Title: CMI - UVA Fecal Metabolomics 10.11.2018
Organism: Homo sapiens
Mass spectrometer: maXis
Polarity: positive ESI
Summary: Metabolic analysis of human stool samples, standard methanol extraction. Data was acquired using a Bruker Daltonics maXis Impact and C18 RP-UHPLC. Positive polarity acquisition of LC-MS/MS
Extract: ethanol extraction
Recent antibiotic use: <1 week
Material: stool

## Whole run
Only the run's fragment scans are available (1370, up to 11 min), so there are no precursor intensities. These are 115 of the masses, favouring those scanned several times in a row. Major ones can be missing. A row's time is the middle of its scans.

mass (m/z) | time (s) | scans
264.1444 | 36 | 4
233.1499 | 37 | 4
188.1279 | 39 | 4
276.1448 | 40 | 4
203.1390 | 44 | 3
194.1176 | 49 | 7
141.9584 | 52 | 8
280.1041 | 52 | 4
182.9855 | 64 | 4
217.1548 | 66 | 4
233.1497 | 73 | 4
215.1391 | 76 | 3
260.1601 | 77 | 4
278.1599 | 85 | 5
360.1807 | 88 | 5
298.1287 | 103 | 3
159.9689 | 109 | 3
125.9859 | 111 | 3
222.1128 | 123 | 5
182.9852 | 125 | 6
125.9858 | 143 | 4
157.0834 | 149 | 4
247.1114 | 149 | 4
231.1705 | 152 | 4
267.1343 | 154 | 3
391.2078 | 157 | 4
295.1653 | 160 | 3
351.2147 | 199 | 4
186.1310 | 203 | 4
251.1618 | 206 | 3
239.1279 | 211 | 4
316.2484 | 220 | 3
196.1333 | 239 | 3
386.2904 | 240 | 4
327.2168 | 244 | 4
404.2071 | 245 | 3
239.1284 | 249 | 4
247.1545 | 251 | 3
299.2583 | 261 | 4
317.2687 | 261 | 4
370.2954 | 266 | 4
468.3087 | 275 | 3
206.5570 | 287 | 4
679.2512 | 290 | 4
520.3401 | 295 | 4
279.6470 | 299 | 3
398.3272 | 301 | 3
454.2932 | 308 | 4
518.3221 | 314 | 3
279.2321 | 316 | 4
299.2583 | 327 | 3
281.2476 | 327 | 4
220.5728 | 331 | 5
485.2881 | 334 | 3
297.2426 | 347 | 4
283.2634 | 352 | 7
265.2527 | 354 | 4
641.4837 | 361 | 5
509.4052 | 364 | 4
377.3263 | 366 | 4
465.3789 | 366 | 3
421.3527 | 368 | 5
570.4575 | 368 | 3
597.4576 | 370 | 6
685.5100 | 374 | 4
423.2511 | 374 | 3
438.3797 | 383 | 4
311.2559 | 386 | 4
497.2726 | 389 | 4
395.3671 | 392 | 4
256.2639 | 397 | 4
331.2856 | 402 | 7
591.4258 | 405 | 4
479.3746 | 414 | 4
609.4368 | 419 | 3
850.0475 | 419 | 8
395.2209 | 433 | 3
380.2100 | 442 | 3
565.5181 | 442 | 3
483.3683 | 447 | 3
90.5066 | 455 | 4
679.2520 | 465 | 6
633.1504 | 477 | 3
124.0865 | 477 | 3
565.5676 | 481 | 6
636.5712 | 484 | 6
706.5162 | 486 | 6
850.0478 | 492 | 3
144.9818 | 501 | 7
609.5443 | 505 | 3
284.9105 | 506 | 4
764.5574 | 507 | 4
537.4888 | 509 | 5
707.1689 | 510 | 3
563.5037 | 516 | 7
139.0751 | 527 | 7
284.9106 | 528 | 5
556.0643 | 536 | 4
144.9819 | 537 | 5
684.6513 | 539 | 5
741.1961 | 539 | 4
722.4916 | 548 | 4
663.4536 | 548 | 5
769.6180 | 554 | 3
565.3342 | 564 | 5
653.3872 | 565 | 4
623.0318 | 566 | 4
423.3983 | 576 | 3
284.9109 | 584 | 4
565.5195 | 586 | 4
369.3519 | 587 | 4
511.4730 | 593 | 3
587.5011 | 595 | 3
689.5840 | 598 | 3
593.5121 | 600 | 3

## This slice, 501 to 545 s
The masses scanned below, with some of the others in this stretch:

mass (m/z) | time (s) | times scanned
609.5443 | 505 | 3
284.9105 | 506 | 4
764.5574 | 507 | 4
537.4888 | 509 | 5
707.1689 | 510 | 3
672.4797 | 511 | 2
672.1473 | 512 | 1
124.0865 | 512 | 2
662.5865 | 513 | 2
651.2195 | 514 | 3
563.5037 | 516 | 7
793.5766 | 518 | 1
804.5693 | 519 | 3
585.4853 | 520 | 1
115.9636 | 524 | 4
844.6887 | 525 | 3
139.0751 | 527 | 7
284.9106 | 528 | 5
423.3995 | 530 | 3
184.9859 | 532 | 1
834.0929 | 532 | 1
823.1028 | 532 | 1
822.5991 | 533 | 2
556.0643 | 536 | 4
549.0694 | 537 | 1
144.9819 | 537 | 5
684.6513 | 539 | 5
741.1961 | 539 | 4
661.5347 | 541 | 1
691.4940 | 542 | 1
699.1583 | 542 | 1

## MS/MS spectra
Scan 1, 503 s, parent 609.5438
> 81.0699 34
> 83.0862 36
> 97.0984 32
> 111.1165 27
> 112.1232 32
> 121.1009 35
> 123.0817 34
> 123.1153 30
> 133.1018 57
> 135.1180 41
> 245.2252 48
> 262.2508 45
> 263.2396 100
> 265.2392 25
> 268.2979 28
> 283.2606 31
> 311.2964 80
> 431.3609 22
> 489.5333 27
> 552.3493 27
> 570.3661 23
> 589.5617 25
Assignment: Best ion formula, uncertain: C38H73O5+. This scan alone may not settle the call.

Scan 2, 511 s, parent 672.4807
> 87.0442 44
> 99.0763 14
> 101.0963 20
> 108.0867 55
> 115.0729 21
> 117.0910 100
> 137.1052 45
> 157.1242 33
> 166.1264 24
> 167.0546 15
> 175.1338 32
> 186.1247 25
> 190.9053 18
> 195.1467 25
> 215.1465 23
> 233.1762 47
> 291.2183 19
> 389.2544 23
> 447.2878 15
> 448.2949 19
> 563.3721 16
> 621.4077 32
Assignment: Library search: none. No formula scored well. Small ions: 117.0910 C6H13O2+, 101.0963 C6H13O+, 87.0442 C4H7O2+.

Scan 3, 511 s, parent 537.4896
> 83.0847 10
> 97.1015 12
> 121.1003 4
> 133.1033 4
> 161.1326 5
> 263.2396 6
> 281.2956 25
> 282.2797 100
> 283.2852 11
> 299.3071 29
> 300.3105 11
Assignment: Best ion formula, uncertain: C34H65O4+. This scan alone may not settle the call. Much of the strong signal is not assigned to this ion.

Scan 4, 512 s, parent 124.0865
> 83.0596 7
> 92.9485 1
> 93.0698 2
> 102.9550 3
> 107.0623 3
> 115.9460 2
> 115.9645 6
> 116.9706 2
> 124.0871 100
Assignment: The ion is C6H10N3+. This scan alone may not settle the call.

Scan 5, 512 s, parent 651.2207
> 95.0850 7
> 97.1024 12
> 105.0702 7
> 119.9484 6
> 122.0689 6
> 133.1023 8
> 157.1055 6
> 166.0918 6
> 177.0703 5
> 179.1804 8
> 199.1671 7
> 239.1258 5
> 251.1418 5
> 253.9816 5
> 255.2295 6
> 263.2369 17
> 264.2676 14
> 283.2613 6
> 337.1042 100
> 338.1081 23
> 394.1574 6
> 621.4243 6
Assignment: Best ion formula, uncertain: C36H36NaO10+. (p = 0.66).
Fragment ions:
337.1042 C18H18NaO5+
251.1418 C18H19O+
177.0703 C14H9+
105.0702 C8H9+
95.0850 C7H11+

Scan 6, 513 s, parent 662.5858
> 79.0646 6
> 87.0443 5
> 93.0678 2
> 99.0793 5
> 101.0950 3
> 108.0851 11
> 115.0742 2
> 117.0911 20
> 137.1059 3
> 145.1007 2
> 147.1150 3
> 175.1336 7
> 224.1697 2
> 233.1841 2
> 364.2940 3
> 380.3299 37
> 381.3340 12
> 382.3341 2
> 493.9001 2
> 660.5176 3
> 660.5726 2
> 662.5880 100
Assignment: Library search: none. No formula scored well. Small ions: 145.1007 C11H13+, 117.0911 C6H13O2+, 87.0443 C4H7O2+.

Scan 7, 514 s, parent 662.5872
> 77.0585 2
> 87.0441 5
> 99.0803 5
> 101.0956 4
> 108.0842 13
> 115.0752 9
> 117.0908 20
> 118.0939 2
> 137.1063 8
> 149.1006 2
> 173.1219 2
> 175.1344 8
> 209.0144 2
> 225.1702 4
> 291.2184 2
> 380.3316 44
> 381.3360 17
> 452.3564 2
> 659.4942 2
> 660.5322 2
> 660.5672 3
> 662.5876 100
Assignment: Best ion formula, uncertain: C45H76NO2+. (p = 0.59).
Fragment ions:
662.5876 C45H76NO2+ precursor
380.3316 C27H42N+
175.1344 C12H17N+•
117.0908 C6H13O2+
115.0752 C6H11O2+
101.0956 C6H13O+
99.0803 C6H11O+
87.0441 C4H7O2+
77.0585 C3H9O2+

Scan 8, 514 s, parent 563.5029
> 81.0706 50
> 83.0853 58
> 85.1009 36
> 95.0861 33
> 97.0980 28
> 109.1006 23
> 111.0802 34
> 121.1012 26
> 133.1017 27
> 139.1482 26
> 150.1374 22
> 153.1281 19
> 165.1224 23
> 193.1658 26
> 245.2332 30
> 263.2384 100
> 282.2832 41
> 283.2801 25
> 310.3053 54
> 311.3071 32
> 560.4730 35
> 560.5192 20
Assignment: The ion is C36H67O4+. This scan alone may not settle the call. Much of the strong signal is not assigned to this ion.

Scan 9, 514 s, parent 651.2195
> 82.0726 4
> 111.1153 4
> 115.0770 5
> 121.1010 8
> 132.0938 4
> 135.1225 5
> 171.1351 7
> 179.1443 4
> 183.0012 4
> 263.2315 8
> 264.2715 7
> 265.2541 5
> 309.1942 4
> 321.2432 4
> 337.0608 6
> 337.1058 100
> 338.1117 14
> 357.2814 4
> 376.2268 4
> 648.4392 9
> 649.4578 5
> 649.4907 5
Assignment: Best ion formula, uncertain: C36H36NaO10+. (p = 0.59).
Fragment ions:
337.1058 C20H17O5+
121.1010 C9H13+

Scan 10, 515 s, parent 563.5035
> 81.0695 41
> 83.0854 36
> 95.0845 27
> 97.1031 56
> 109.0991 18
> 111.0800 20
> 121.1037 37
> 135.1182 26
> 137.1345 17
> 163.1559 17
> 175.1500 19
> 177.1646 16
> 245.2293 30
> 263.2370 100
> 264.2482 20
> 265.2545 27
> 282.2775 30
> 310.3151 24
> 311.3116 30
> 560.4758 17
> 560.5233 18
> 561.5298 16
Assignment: The ion is C36H67O4+. Much of the strong signal is not assigned to this ion.

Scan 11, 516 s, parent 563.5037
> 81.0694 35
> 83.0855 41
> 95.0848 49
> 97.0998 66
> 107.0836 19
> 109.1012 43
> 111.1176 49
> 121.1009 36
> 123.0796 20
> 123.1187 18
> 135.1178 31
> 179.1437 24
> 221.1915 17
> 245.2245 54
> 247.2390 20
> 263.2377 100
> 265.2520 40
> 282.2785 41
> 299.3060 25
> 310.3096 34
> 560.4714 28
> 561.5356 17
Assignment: The ion is C36H67O4+. This scan alone may not settle the call.

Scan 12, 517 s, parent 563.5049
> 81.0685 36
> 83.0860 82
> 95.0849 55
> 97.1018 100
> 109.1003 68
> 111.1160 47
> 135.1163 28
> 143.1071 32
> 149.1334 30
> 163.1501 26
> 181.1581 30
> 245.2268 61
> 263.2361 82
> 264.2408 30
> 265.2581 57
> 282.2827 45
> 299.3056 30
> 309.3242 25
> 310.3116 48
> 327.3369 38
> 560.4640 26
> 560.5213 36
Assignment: Best ion formula, uncertain: C36H67O4+. This scan alone may not settle the call. (p = 0.86).
Fragment ions:
263.2361 C18H31O+
181.1581 C12H21O+
143.1071 C8H15O2+
135.1163 C10H15+
111.1160 C8H15+
109.1003 C8H13+
97.1018 C7H13+
95.0849 C7H11+
83.0860 C6H11+

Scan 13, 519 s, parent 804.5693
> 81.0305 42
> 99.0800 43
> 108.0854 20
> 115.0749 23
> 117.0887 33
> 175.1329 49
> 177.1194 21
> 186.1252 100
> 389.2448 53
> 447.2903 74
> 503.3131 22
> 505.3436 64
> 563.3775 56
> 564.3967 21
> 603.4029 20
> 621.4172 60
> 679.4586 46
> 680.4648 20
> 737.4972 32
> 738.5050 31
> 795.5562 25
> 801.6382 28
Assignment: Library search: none. No formula scored well. Small ions: 115.0749 C6H11O2+, 99.0800 C6H11O+.

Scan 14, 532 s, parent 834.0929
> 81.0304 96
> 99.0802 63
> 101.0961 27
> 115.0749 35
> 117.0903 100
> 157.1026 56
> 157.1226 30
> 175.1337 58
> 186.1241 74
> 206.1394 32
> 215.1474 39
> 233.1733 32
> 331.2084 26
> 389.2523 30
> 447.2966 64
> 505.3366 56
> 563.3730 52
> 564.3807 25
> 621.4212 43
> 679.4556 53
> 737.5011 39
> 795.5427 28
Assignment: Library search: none. No formula scored well. Small ions: 115.0749 C6H11O2+, 101.0961 C6H13O+, 99.0802 C6H11O+.

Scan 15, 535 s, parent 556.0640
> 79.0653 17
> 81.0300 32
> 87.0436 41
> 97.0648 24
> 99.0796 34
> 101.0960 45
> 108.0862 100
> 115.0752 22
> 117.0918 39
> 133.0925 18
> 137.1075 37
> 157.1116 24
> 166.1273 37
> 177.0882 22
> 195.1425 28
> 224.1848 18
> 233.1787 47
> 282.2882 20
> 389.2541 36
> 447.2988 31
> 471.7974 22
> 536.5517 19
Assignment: Best ion formula, uncertain: C22H18Cl2F6N3O3+. This scan alone may not settle the call.

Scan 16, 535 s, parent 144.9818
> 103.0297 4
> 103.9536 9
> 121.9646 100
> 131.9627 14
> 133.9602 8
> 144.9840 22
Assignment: Likely inorganic or metal-containing ion. (p = 0.80)

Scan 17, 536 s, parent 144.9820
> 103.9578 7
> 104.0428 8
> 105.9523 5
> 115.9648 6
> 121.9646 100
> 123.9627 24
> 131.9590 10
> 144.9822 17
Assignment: Likely inorganic or metal-containing ion. (p = 0.80)

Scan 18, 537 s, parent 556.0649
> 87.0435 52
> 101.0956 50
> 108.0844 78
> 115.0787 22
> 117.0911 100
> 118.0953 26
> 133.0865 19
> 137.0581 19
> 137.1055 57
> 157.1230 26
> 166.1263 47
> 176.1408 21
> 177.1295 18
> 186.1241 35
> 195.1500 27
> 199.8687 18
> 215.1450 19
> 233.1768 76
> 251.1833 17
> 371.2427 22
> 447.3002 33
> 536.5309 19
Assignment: Best ion formula, uncertain: C22H18Cl2F6N3O3+. This scan alone may not settle the call.

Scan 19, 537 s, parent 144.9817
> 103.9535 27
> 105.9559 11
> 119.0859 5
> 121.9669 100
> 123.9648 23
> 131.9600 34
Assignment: Likely inorganic or metal-containing ion. (p = 0.80)

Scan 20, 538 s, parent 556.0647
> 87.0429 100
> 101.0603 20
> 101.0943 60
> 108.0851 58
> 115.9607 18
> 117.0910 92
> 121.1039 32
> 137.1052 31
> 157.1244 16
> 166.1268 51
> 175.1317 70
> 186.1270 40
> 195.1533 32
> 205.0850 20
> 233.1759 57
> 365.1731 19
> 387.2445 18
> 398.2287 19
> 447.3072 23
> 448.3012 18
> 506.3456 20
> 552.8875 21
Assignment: Best ion formula, uncertain: C22H18Cl2F6N3O3+. This scan alone may not settle the call. Much of the strong signal is not assigned to this ion.

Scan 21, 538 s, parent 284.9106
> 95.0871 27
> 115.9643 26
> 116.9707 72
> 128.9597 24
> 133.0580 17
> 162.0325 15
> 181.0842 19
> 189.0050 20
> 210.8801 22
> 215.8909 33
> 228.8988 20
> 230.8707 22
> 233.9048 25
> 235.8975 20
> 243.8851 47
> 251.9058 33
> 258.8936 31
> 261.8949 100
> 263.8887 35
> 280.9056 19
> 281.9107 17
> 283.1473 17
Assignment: Likely inorganic or metal-containing ion. (p = 0.65)

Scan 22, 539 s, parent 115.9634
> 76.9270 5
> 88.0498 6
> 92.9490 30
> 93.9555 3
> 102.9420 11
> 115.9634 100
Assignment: Likely inorganic or metal-containing ion. (p = 0.65)

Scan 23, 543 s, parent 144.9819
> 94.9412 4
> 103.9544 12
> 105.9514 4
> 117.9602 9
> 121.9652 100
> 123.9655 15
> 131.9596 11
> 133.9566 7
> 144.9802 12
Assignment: Likely inorganic or metal-containing ion. (p = 0.80)

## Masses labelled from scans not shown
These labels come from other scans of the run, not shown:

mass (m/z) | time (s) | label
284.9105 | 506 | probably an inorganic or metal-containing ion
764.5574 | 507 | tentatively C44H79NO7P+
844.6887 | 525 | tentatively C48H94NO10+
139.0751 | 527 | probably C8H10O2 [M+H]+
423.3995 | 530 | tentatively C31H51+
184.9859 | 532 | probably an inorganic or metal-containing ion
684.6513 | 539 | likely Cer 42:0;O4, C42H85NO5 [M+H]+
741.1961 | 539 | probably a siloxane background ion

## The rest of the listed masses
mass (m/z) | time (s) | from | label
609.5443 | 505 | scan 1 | tentatively C38H73O5+
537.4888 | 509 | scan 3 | tentatively C34H65O4+ (the spectrum may be mixed)
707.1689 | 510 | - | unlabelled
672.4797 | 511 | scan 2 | unlabelled
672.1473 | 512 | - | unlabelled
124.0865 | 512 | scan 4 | probably C6H10N3+
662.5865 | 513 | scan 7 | tentatively C45H76NO2+
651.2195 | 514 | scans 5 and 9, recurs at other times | tentatively C36H36NaO10+ (perhaps background, or a peak's tail)
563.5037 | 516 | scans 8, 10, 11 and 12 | probably C36H67O4+ (the spectrum may be mixed)
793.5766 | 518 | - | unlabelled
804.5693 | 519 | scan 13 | unlabelled
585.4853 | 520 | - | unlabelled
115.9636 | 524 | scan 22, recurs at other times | probably an inorganic or metal-containing ion (perhaps background, or a peak's tail)
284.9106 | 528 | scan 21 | probably an inorganic or metal-containing ion
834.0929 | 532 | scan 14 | unlabelled
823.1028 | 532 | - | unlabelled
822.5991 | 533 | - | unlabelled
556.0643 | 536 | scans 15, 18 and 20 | tentatively C22H18Cl2F6N3O3+
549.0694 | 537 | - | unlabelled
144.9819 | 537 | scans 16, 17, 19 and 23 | probably an inorganic or metal-containing ion
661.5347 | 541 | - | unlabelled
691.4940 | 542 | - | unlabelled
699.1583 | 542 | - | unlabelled